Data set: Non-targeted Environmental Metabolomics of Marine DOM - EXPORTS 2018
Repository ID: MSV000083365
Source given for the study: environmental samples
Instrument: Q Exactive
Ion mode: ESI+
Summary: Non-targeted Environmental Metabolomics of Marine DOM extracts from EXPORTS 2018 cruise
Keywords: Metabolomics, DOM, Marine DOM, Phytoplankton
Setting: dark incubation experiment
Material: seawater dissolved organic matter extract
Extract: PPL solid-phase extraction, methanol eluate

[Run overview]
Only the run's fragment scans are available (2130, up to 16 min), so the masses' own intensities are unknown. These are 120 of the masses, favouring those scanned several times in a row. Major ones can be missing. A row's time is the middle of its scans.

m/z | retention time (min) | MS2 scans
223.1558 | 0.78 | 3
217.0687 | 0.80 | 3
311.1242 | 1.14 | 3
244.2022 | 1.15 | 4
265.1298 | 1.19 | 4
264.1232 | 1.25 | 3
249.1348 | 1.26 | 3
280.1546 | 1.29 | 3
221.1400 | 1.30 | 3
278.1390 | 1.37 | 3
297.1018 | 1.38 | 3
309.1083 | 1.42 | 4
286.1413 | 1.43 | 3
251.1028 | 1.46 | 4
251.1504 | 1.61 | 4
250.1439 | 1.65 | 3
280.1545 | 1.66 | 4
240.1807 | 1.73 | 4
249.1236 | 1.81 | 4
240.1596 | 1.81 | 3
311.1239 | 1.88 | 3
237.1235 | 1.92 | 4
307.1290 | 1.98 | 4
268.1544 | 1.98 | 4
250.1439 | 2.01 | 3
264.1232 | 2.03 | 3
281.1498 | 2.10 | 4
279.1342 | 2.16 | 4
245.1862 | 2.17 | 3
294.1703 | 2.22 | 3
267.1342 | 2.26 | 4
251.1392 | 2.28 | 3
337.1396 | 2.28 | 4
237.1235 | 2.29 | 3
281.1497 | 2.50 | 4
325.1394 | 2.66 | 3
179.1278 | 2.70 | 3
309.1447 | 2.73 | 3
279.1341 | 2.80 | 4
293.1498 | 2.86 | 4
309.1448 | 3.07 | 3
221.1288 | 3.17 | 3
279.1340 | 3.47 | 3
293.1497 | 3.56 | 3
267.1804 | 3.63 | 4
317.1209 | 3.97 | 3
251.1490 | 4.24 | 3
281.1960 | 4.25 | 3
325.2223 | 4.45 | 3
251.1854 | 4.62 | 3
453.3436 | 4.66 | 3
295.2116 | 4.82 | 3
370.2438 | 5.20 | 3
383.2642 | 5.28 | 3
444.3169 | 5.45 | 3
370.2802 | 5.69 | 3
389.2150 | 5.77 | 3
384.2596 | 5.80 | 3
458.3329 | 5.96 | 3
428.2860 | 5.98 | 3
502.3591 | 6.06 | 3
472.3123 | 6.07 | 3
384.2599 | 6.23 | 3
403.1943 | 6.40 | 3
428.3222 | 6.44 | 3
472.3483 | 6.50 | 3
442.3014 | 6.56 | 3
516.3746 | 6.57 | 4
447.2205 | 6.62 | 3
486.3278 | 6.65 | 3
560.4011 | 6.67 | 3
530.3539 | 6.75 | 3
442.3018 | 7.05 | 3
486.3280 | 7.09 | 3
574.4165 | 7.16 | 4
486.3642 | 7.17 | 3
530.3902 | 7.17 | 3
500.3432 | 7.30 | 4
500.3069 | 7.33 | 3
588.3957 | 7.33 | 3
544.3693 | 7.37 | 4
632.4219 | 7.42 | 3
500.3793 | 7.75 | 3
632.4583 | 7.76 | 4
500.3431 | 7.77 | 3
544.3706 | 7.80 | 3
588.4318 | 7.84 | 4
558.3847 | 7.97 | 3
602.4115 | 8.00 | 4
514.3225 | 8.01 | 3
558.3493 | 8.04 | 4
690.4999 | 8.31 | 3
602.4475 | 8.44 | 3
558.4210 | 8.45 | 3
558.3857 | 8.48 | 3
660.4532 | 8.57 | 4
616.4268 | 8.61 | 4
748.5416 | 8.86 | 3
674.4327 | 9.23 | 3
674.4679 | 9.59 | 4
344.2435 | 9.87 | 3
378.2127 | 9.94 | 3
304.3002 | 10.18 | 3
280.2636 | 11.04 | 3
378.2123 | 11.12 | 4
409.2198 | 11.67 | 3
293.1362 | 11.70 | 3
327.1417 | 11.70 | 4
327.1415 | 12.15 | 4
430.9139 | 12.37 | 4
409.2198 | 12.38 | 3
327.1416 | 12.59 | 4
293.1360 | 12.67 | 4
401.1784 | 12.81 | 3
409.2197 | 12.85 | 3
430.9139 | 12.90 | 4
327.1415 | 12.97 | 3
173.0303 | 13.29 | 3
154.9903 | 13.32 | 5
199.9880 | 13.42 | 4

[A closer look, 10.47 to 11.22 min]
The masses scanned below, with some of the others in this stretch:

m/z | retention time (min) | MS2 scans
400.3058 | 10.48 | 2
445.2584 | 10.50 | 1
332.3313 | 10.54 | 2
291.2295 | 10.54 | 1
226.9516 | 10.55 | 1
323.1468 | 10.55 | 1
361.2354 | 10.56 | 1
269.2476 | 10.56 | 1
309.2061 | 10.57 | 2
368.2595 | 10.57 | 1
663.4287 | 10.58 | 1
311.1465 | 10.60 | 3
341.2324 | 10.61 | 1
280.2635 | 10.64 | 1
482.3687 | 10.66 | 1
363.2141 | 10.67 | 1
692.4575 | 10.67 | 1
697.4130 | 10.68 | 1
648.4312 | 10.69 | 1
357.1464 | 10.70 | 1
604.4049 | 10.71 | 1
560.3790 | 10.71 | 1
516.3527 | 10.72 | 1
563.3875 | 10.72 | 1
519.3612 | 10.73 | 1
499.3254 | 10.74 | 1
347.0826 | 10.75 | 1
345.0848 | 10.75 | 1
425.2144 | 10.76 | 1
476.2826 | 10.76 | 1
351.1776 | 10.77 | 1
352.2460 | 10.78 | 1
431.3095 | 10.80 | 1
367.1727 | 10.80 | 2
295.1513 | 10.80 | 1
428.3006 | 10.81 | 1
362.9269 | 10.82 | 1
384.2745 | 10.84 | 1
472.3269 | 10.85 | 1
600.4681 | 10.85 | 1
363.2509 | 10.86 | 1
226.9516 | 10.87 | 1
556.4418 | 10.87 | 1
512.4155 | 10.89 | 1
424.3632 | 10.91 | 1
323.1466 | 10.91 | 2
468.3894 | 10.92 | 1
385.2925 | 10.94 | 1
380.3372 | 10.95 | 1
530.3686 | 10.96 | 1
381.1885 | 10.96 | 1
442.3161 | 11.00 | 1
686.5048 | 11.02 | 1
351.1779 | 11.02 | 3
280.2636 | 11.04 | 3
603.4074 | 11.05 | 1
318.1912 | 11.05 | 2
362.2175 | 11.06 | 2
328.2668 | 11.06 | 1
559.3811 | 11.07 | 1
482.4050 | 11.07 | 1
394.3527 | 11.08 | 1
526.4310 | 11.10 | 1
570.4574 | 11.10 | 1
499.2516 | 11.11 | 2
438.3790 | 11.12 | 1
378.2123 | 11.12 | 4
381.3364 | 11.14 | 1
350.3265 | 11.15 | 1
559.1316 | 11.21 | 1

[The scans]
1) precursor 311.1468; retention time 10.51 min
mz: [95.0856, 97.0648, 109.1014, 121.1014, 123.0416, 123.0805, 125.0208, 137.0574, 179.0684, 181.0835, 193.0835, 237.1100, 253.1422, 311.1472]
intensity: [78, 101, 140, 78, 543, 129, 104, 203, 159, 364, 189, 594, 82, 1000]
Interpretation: Likely formula C14H24O6 ([M+Na]+, ion C14H24NaO6+).
Peak assignments: 311.1472 precursor; 237.1100 C11H18NaO4+; 193.0835 C9H14NaO3+; 181.0835 C8H14NaO3+; 179.0684 C8H12NaO3+; 137.0574 C6H10NaO2+; 125.0208 C4H6NaO3+; 123.0805 C8H11O+; 123.0416 C5H8NaO2+; 121.1014 C9H13+; 109.1014 C8H13+; 97.0648 C6H9O+; 95.0856 C7H11+

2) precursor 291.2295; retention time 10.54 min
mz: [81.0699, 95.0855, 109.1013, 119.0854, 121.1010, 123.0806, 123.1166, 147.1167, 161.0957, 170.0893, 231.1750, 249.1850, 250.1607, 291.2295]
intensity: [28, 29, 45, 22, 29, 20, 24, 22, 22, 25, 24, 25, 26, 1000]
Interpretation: Composition C17H32NaO2+; not identified further. Another ion of the same compound would help confirm this.

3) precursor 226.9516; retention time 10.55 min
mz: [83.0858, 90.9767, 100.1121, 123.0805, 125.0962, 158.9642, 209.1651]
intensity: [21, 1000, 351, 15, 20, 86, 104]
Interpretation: Reads as salt cluster ion. A better scan would help confirm this.

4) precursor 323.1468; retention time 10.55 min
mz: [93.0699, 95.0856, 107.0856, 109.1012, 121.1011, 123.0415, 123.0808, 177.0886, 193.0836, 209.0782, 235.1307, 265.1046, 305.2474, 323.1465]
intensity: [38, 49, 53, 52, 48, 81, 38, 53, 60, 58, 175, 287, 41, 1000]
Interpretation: Likely formula C15H24O6 ([M+Na]+, ion C15H24NaO6+).
Peak assignments: 323.1465 precursor; 265.1046 C12H18NaO5+; 235.1307 C12H20NaO3+; 209.0782 C9H14NaO4+; 193.0836 C9H14NaO3+; 177.0886 C9H14NaO2+; 123.0808 C8H11O+; 123.0415 C5H8NaO2+; 121.1011 C9H13+; 109.1012 C8H13+; 107.0856 C8H11+; 95.0856 C7H11+; 93.0699 C7H9+

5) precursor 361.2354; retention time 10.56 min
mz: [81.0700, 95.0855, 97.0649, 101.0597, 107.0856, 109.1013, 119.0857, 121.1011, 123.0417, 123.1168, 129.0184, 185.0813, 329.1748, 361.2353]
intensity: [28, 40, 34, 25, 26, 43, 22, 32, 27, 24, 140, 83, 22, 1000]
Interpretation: Best ion formula, uncertain: C20H34NaO4+.
Peak assignments: 361.2353 precursor; 185.0813 C9H13O4+; 129.0184 C5H5O4+; 123.1168 C9H15+; 123.0417 C5H8NaO2+; 121.1011 C9H13+; 119.0857 C9H11+; 109.1013 C8H13+; 107.0856 C8H11+; 101.0597 C5H9O2+; 97.0649 C6H9O+; 95.0855 C7H11+; 81.0700 C6H9+

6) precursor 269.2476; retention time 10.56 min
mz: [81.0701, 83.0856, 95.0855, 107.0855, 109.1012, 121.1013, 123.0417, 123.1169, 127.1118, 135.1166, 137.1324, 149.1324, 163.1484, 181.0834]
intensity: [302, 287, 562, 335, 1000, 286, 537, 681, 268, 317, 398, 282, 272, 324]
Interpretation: Likely formula C17H32O2 ([M+H]+, ion C17H33O2+).
Peak assignments: 137.1324 C10H17+; 135.1166 C10H15+; 127.1118 C8H15O+; 123.1169 C9H15+; 121.1013 C9H13+; 109.1012 C8H13+; 107.0855 C8H11+; 95.0855 C7H11+; 83.0856 C6H11+; 81.0701 C6H9+

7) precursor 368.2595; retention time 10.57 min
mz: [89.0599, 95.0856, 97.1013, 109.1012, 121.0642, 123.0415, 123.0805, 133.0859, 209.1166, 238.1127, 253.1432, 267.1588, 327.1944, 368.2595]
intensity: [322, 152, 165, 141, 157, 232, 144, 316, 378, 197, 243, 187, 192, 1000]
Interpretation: Small ions: 133.0859 C6H13O3+, 123.0805 C8H11O+, 109.1012 C8H13+, 97.1013 C7H13+, 95.0856 C7H11+, 89.0599 C4H9O2+. No confident formula. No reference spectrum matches.

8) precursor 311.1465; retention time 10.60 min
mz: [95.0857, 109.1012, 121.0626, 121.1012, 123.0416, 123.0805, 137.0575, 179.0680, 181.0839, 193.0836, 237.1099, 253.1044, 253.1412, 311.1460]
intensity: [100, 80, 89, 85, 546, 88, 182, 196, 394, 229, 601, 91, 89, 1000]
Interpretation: Likely formula C14H24O6 ([M+Na]+, ion C14H24NaO6+).
Peak assignments: 311.1460 precursor; 253.1412 C12H22NaO4+; 253.1044 C11H18NaO5+; 237.1099 C11H18NaO4+; 193.0836 C9H14NaO3+; 181.0839 C8H14NaO3+; 179.0680 C8H12NaO3+; 137.0575 C6H10NaO2+; 123.0805 C8H11O+; 123.0416 C5H8NaO2+; 121.1012 C9H13+; 121.0626 C6H10NaO+; 109.1012 C8H13+; 95.0857 C7H11+

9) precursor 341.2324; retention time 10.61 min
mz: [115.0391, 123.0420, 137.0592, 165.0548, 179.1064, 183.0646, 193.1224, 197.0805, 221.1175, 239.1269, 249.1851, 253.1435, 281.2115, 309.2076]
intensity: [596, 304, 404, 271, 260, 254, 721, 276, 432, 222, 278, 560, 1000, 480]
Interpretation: Likely formula C19H32O5 ([M+H]+, ion C19H33O5+).
Peak assignments: 281.2115 C17H29O3+; 253.1435 C14H21O4+; 249.1851 C16H25O2+; 239.1269 C13H19O4+; 197.0805 C10H13O4+; 193.1224 C12H17O2+; 183.0646 C9H11O4+; 179.1064 C11H15O2+; 165.0548 C9H9O3+; 137.0592 C8H9O2+; 115.0391 C5H7O3+

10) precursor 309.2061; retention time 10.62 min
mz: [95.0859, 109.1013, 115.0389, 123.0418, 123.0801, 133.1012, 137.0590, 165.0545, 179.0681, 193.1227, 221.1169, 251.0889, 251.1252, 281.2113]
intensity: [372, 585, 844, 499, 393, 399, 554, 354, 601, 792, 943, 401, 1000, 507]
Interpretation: Composition C18H29O4+; not identified further.
Peak assignments: 281.2113 C17H29O3+; 221.1169 C13H17O3+; 193.1227 C12H17O2+; 165.0545 C9H9O3+; 137.0590 C8H9O2+; 133.1012 C10H13+; 123.0801 C8H11O+; 115.0389 C5H7O3+; 109.1013 C8H13+; 95.0859 C7H11+

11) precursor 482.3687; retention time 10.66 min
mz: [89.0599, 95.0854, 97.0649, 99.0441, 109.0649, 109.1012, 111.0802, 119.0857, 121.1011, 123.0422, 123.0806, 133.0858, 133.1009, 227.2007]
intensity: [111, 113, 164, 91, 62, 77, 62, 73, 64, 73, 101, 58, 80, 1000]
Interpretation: Tentatively CCCCCCCCCCCC(=O)OCCOCCOCCOCCOCCOCCO or a related isomer (C24H48O8, [M+NH4]+).
Peak assignments: 227.2007 C14H27O2+; 133.1009 C10H13+; 133.0858 C6H13O3+; 123.0806 C8H11O+; 121.1011 C9H13+; 119.0857 C9H11+; 111.0802 C7H11O+; 109.1012 C8H13+; 109.0649 C7H9O+; 99.0441 C5H7O2+; 97.0649 C6H9O+; 95.0854 C7H11+; 89.0599 C4H9O2+

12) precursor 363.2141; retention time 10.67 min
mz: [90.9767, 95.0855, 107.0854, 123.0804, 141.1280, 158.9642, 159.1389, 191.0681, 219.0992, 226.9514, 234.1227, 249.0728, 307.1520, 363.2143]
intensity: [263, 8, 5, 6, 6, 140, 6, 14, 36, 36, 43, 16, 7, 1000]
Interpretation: Elutes with scan 9, and together they fit one molecule, C19H32O5, as [M+H]+ there and [M+Na]+ here. So this ion is probably C19H32NaO5+.

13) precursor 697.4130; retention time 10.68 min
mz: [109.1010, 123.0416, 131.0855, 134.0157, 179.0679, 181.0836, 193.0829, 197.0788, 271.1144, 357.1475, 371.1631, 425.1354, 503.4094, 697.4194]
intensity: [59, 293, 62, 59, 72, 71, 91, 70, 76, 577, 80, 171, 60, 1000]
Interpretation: Small ions: 131.0855 C10H11+, 109.1010 C8H13+. No confident formula. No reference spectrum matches.

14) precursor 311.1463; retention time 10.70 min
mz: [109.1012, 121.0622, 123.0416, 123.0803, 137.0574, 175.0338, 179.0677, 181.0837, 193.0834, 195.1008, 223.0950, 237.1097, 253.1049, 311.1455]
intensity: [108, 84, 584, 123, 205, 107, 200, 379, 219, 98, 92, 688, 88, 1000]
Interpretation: Likely formula C14H24O6 ([M+Na]+, ion C14H24NaO6+).
Peak assignments: 311.1455 precursor; 253.1049 C11H18NaO5+; 237.1097 C11H18NaO4+; 223.0950 C10H16NaO4+; 195.1008 C11H15O3+; 193.0834 C9H14NaO3+; 181.0837 C8H14NaO3+; 179.0677 C8H12NaO3+; 137.0574 C6H10NaO2+; 123.0803 C8H11O+; 123.0416 C5H8NaO2+; 121.0622 C6H10NaO+; 109.1012 C8H13+

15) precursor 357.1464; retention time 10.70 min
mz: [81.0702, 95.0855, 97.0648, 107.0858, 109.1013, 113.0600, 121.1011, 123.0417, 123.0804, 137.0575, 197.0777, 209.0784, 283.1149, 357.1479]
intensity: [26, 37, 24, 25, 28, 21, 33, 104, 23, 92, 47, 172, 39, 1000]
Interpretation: Small ions: 123.0804 C8H11O+, 121.1011 C9H13+, 113.0600 C6H9O2+, 109.1013 C8H13+, 107.0858 C8H11+, 97.0648 C6H9O+, 95.0855 C7H11+, 81.0702 C6H9+. No confident formula. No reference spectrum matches.

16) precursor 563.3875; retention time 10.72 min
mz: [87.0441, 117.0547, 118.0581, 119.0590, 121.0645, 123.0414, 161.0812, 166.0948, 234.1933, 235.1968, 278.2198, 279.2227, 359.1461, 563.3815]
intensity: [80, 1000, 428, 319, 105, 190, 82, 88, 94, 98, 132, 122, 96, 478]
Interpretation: Small ions: 161.0812 C7H13O4+, 121.0645 C8H9O+, 117.0547 C5H9O3+, 87.0441 C4H7O2+. No confident formula. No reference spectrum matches.

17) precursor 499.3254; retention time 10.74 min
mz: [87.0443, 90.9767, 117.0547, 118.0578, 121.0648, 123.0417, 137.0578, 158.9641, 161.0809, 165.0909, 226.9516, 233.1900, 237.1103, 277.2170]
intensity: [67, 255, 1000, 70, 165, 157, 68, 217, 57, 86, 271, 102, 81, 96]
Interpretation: Small ions: 161.0809 C7H13O4+, 121.0648 C8H9O+, 117.0547 C5H9O3+, 87.0443 C4H7O2+. No confident formula. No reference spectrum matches.

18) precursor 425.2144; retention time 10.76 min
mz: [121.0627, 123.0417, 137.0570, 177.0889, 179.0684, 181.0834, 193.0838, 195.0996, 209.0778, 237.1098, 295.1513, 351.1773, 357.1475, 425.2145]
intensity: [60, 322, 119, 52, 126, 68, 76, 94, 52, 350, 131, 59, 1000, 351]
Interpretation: Likely formula C20H34O8 ([M+Na]+, ion C20H34NaO8+).
Peak assignments: 425.2145 precursor; 351.1773 C17H28NaO6+; 295.1513 C14H24NaO5+; 237.1098 C11H18NaO4+; 209.0778 C9H14NaO4+; 195.0996 C9H16NaO3+; 193.0838 C9H14NaO3+; 181.0834 C8H14NaO3+; 179.0684 C8H12NaO3+; 177.0889 C9H14NaO2+; 137.0570 C6H10NaO2+; 123.0417 C5H8NaO2+; 121.0627 C6H10NaO+

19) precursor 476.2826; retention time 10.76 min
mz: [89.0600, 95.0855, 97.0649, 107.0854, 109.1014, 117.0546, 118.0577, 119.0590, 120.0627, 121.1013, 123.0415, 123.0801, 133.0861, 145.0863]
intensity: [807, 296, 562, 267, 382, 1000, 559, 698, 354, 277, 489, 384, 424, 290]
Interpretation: Small ions: 145.0863 C7H13O3+, 133.0861 C6H13O3+, 123.0801 C8H11O+, 121.1013 C9H13+, 117.0546 C5H9O3+, 109.1014 C8H13+, 107.0854 C8H11+, 97.0649 C6H9O+, 95.0855 C7H11+, 89.0600 C4H9O2+. No confident formula. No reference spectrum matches.

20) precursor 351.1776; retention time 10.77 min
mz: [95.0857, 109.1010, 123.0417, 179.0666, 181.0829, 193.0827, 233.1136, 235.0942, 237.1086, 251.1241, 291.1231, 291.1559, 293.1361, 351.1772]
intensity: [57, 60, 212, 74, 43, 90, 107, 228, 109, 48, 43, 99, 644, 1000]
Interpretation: Likely formula C17H28O6 ([M+Na]+, ion C17H28NaO6+).
Peak assignments: 351.1772 precursor; 293.1361 C14H22NaO5+; 291.1559 C15H24NaO4+; 235.0942 C11H16NaO4+; 193.0827 C9H14NaO3+; 181.0829 C8H14NaO3+; 123.0417 C5H8NaO2+; 109.1010 C8H13+; 95.0857 C7H11+

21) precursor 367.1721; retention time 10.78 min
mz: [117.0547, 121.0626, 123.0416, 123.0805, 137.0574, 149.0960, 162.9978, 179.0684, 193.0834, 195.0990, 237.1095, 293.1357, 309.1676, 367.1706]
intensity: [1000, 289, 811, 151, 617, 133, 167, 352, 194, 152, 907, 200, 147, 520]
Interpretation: Best ion formula, uncertain: C17H28NaO7+.
Peak assignments: 367.1706 precursor; 309.1676 C15H26NaO5+; 293.1357 C14H22NaO5+; 237.1095 C11H18NaO4+; 195.0990 C9H16NaO3+; 193.0834 C9H14NaO3+; 179.0684 C8H12NaO3+; 149.0960 C10H13O+; 137.0574 C6H10NaO2+; 123.0805 C8H11O+; 123.0416 C5H8NaO2+; 121.0626 C6H10NaO+; 117.0547 C5H9O3+

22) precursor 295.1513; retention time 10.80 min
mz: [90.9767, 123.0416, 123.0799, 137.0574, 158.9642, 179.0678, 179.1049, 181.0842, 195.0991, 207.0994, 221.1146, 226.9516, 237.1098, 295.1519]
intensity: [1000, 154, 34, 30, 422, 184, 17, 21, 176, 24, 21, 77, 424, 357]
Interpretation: Best ion formula, uncertain: C14H24NaO5+.

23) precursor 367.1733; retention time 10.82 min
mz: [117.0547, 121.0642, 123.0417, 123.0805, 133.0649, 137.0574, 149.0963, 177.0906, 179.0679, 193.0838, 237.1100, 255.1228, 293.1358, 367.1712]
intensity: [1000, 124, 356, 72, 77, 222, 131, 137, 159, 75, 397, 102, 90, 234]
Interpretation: Best ion formula, uncertain: C17H28NaO7+.
Peak assignments: 367.1712 precursor; 293.1358 C14H22NaO5+; 255.1228 C13H19O5+; 237.1100 C11H18NaO4+; 193.0838 C9H14NaO3+; 179.0679 C8H12NaO3+; 177.0906 C11H13O2+; 149.0963 C10H13O+; 137.0574 C6H10NaO2+; 133.0649 C9H9O+; 123.0805 C8H11O+; 123.0417 C5H8NaO2+; 121.0642 C8H9O+; 117.0547 C5H9O3+

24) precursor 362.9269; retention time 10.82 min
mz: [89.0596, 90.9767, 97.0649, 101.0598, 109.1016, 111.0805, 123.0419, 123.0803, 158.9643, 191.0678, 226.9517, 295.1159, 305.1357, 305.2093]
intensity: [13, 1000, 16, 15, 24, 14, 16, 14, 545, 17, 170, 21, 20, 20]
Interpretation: Reads as salt cluster ion.

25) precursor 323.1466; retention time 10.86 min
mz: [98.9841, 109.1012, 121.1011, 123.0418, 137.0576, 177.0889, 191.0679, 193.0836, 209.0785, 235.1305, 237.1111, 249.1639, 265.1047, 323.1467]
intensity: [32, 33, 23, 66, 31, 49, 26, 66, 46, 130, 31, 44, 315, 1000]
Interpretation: Likely formula C15H24O6 ([M+Na]+, ion C15H24NaO6+).
Peak assignments: 323.1467 precursor; 265.1047 C12H18NaO5+; 235.1305 C12H20NaO3+; 209.0785 C9H14NaO4+; 193.0836 C9H14NaO3+; 191.0679 C9H12NaO3+; 177.0889 C9H14NaO2+; 137.0576 C6H10NaO2+; 123.0418 C5H8NaO2+; 121.1011 C9H13+; 109.1012 C8H13+

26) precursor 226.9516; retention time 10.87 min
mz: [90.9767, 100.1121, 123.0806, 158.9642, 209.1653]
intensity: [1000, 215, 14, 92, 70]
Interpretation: Reads as salt cluster ion.

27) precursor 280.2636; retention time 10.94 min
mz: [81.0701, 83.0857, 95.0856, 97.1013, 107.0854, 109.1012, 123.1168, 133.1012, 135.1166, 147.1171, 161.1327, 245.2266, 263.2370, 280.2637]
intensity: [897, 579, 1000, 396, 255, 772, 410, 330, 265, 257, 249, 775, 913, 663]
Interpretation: Composition C18H34NO+; not identified further. Likely class: Fatty Acyls.
Peak assignments: 280.2637 precursor; 263.2370 C18H31O+; 245.2266 C18H29+; 147.1171 C11H15+; 135.1166 C10H15+; 133.1012 C10H13+; 123.1168 C9H15+; 109.1012 C8H13+; 107.0854 C8H11+; 97.1013 C7H13+; 95.0856 C7H11+; 83.0857 C6H11+; 81.0701 C6H9+

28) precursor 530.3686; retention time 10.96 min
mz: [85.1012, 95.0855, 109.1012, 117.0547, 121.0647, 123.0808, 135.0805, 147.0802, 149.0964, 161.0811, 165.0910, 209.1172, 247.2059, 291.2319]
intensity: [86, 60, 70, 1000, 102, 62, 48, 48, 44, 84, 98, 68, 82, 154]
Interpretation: Tentatively CCCCCCCCCc1ccc(OCCOCCOCCOCCOCCOCC(=O)OC)cc1 or a related isomer (C28H48O8, [M+NH4]+).
Structure candidates for C28H48O8 [M+NH4]+, most likely first: CCCCCCCCCc1ccc(OCCOCCOCCOCCOCCOCC(=O)OC)cc1 (27%); CCCCCCC(C)(C)c1ccc(OCCOCCOCCOCCOCCOCC(=O)OC)cc1 (in silico) (9%); none of these (64%)
Peak assignments: 291.2319 C19H31O2+; 247.2059 C17H27O+; 209.1172 C12H17O3+; 165.0910 C10H13O2+; 161.0811 C7H13O4+; 149.0964 C10H13O+; 147.0802 C10H11O+; 135.0805 C9H11O+; 123.0808 C8H11O+; 121.0647 C8H9O+; 117.0547 C5H9O3+; 109.1012 C8H13+; 95.0855 C7H11+; 85.1012 C6H13+

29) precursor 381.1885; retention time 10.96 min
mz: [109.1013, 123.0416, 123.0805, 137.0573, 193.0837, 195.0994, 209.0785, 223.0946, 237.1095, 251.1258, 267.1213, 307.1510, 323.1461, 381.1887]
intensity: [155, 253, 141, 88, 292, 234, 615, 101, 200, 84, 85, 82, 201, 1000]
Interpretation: Likely formula C18H30O7 ([M+Na]+, ion C18H30NaO7+).
Peak assignments: 381.1887 precursor; 323.1461 C15H24NaO6+; 307.1510 C15H24NaO5+; 267.1213 C12H20NaO5+; 251.1258 C12H20NaO4+; 237.1095 C11H18NaO4+; 223.0946 C10H16NaO4+; 209.0785 C9H14NaO4+; 195.0994 C9H16NaO3+; 193.0837 C9H14NaO3+; 137.0573 C6H10NaO2+; 123.0805 C8H11O+; 123.0416 C5H8NaO2+; 109.1013 C8H13+

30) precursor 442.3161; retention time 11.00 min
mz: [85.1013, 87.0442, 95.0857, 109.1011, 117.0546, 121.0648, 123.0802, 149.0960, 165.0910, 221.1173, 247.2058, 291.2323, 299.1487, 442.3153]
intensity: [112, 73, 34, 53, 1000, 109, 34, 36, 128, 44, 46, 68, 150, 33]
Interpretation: Tentatively CCCCCCCCCc1ccc(OCCOCCOCCOCC(=O)OC)cc1 or a related isomer (C24H40O6, [M+NH4]+). Likely class: Phenol ethers.
Structure candidates for C24H40O6 [M+NH4]+, most likely first: CCCCCCCCCc1ccc(OCCOCCOCCOCC(=O)OC)cc1 (43%); CCCCCCC(C)(C)c1ccc(OCCOCCOCCOCC(=O)OC)cc1 (in silico) (4%); none of these (53%)
Peak assignments: 442.3153 precursor; 299.1487 C15H23O6+; 291.2323 C19H31O2+; 247.2058 C17H27O+; 221.1173 C13H17O3+; 165.0910 C10H13O2+; 121.0648 C8H9O+; 117.0546 C5H9O3+; 109.1011 C8H13+; 87.0442 C4H7O2+; 85.1013 C6H13+

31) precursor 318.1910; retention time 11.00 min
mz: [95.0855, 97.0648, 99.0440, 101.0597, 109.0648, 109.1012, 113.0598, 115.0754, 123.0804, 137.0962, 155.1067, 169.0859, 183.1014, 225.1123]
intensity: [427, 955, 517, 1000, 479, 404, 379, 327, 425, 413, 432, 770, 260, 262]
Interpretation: Likely formula C15H24O6 ([M+NH4]+, ion C15H28NO6+).
Peak assignments: 225.1123 C12H17O4+; 183.1014 C10H15O3+; 169.0859 C9H13O3+; 155.1067 C9H15O2+; 137.0962 C9H13O+; 123.0804 C8H11O+; 115.0754 C6H11O2+; 113.0598 C6H9O2+; 109.1012 C8H13+; 109.0648 C7H9O+; 101.0597 C5H9O2+; 99.0440 C5H7O2+; 97.0648 C6H9O+; 95.0855 C7H11+

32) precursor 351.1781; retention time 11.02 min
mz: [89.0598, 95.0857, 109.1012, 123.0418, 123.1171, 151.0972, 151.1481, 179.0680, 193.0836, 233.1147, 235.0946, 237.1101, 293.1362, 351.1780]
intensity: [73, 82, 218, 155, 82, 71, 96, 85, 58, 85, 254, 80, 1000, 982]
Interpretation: Likely formula C17H28O6 ([M+Na]+, ion C17H28NaO6+).
Peak assignments: 351.1780 precursor; 293.1362 C14H22NaO5+; 237.1101 C11H18NaO4+; 235.0946 C11H16NaO4+; 233.1147 C12H18NaO3+; 193.0836 C9H14NaO3+; 179.0680 C8H12NaO3+; 151.1481 C11H19+; 151.0972 C6H15O4+; 123.1171 C9H15+; 123.0418 C5H8NaO2+; 109.1012 C8H13+; 95.0857 C7H11+; 89.0598 C4H9O2+

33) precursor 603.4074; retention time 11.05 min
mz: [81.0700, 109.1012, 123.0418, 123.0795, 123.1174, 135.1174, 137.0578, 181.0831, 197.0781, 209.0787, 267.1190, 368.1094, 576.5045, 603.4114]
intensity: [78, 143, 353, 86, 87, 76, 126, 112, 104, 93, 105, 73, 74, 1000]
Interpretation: Tentatively CCCCCCCCCCCCCC(=O)OCCOCCOCCOCCOCCOCCOCCOCCO or a related isomer (C30H60O10, [M+Na]+). Another ion of the same compound would help confirm this.
Peak assignments: 603.4114 precursor; 197.0781 C8H14NaO4+; 181.0831 C8H14NaO3+; 137.0578 C6H10NaO2+; 135.1174 C10H15+; 123.1174 C9H15+; 123.0418 C5H8NaO2+; 109.1012 C8H13+; 81.0700 C6H9+

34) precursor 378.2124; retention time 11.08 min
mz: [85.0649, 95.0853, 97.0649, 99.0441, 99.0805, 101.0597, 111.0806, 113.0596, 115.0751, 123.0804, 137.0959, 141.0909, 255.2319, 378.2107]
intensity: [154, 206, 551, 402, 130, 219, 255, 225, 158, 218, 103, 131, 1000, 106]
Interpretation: Likely formula C17H28O8 ([M+NH4]+, ion C17H32NO8+).
Structure candidates for C17H28O8 [M+NH4]+, most likely first: C(OCC(COCC1CO1)(COCC1CO1)COCC1CO1)C1CO1 (18%); none of these (82%)
Peak assignments: 378.2107 precursor; 141.0909 C8H13O2+; 137.0959 C9H13O+; 123.0804 C8H11O+; 115.0751 C6H11O2+; 113.0596 C6H9O2+; 111.0806 C7H11O+; 101.0597 C5H9O2+; 99.0805 C6H11O+; 99.0441 C5H7O2+; 97.0649 C6H9O+; 95.0853 C7H11+; 85.0649 C5H9O+

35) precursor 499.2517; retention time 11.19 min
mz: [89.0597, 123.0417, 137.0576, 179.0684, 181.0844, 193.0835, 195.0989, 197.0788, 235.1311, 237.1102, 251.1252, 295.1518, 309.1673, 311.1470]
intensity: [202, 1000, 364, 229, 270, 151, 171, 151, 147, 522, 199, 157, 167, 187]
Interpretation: Likely formula C23H40O10 ([M+Na]+, ion C23H40NaO10+). A better scan would help confirm this.
Peak assignments: 311.1470 C14H24NaO6+; 309.1673 C15H26NaO5+; 295.1518 C14H24NaO5+; 251.1252 C12H20NaO4+; 237.1102 C11H18NaO4+; 235.1311 C12H20NaO3+; 197.0788 C8H14NaO4+; 195.0989 C9H16NaO3+; 193.0835 C9H14NaO3+; 181.0844 C8H14NaO3+; 179.0684 C8H12NaO3+; 137.0576 C6H10NaO2+; 123.0417 C5H8NaO2+; 89.0597 C4H9O2+

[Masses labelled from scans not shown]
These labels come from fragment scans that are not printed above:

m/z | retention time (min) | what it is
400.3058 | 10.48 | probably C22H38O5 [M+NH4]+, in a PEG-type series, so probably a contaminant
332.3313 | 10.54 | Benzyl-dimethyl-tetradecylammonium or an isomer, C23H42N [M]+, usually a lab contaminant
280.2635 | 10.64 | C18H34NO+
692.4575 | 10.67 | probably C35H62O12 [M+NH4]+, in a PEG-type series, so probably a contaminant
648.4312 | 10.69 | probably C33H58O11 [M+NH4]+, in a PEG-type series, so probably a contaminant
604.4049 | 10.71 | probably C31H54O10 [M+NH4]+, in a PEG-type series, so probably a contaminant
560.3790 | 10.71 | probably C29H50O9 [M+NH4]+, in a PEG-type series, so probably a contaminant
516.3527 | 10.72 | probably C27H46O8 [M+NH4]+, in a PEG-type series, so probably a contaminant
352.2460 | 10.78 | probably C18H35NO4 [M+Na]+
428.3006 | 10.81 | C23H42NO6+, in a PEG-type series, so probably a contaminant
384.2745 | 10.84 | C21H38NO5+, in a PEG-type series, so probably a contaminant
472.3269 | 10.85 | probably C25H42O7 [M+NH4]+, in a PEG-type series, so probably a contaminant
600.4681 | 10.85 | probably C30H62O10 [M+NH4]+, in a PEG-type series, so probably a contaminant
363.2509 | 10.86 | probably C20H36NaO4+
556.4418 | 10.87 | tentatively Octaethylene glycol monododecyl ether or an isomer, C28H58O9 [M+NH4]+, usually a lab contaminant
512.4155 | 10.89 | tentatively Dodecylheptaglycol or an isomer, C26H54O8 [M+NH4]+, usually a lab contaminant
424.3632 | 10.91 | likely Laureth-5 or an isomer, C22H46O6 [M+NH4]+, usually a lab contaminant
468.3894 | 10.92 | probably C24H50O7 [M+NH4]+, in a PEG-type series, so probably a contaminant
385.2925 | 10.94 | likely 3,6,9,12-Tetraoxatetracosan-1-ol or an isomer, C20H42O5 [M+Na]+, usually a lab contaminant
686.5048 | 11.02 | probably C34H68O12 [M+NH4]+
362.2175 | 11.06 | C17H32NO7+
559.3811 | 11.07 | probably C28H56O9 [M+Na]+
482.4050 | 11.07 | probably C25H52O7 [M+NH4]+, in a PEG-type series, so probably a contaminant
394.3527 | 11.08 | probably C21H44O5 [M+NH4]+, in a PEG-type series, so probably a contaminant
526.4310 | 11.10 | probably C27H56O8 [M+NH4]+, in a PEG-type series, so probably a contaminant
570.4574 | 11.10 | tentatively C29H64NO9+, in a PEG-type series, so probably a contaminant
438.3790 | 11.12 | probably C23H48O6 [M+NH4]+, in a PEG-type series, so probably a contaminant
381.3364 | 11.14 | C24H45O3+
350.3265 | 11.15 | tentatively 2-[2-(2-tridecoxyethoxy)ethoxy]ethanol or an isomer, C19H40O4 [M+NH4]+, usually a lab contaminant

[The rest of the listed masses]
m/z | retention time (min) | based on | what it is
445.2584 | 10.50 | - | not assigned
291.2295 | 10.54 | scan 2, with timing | probably [M+Na]+ of the molecule that gives 269.2476 (C17H32O2)
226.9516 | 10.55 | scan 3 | probably a salt cluster ion
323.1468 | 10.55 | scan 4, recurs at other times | probably C15H24O6 [M+Na]+ (perhaps background, or a peak's tail)
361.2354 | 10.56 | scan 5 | tentatively C20H34NaO4+
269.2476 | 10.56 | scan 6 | probably C17H32O2 [M+H]+
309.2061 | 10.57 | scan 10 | C18H29O4+
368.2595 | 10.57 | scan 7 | not assigned
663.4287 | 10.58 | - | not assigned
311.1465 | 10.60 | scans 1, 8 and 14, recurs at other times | probably C14H24O6 [M+Na]+ (perhaps background, or a peak's tail)
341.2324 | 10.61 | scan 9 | probably C19H32O5 [M+H]+
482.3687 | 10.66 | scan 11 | tentatively CCCCCCCCCCCC(=O)OCCOCCOCCOCCOCCOCCO or an isomer, C24H48O8 [M+NH4]+, usually a lab contaminant
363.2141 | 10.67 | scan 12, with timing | probably [M+Na]+ of the molecule that gives 341.2324 (C19H32O5)
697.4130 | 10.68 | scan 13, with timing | probably [M+Na]+ of the molecule that gives 692.4575 (C35H62O12), in a PEG-type series, so probably a contaminant
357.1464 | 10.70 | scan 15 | not assigned
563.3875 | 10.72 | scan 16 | not assigned
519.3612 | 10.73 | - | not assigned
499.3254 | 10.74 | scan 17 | not assigned
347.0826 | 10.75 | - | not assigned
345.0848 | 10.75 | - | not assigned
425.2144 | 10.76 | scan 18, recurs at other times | probably C20H34O8 [M+Na]+ (perhaps background, or a peak's tail)
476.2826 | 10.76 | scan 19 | not assigned
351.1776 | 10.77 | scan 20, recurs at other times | probably C17H28O6 [M+Na]+ (perhaps background, or a peak's tail)
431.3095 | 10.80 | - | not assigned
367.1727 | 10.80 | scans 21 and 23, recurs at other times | tentatively C17H28NaO7+ (perhaps background, or a peak's tail)
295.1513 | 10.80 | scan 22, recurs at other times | tentatively C14H24NaO5+ (perhaps background, or a peak's tail)
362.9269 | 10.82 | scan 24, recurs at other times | probably a salt cluster ion (perhaps background, or a peak's tail)
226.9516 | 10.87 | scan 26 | probably a salt cluster ion
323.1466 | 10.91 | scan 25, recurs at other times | probably C15H24O6 [M+Na]+ (perhaps background, or a peak's tail)
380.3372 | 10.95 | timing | probably [M+NH4]+ of the molecule that gives 385.2925 (likely 3,6,9,12-Tetraoxatetracosan-1-ol or an isomer), usually a lab contaminant
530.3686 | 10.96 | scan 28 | tentatively CCCCCCCCCc1ccc(OCCOCCOCCOCCOCCOCC(=O)OC)cc1 or an isomer, C28H48O8 [M+NH4]+, usually a lab contaminant
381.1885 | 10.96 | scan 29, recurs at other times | probably C18H30O7 [M+Na]+ (perhaps background, or a peak's tail)
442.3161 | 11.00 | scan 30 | tentatively CCCCCCCCCc1ccc(OCCOCCOCCOCC(=O)OC)cc1 or an isomer, C24H40O6 [M+NH4]+, usually a lab contaminant
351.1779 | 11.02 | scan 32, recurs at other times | probably C17H28O6 [M+Na]+ (perhaps background, or a peak's tail)
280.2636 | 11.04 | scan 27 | C18H34NO+
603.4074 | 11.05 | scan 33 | tentatively CCCCCCCCCCCCCC(=O)OCCOCCOCCOCCOCCOCCOCCOCCO or an isomer, C30H60O10 [M+Na]+, usually a lab contaminant
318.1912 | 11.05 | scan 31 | probably C15H24O6 [M+NH4]+
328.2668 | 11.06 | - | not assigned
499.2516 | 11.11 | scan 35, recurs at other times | probably C23H40O10 [M+Na]+ (perhaps background, or a peak's tail)
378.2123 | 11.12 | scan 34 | probably C17H28O8 [M+NH4]+
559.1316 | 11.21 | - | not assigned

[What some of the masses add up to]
- At 10.56 min, 2 masses probably come from one molecule, C17H32O2: 269.2476 [M+H]+ and 291.2295 [M+Na]+.
- At 10.61 min, 2 masses probably come from one molecule, C19H32O5: 341.2324 [M+H]+ and 363.2141 [M+Na]+.
- At 10.67 min, 2 masses probably come from one molecule, C35H62O12, in a PEG-type series, so probably a contaminant: 692.4575 [M+NH4]+ and 697.4130 [M+Na]+.
- At 10.94 min, 2 masses probably come from one molecule, likely 3,6,9,12-Tetraoxatetracosan-1-ol or an isomer (C20H42O5), usually a lab contaminant: 385.2925 [M+Na]+ and 380.3372 [M+NH4]+.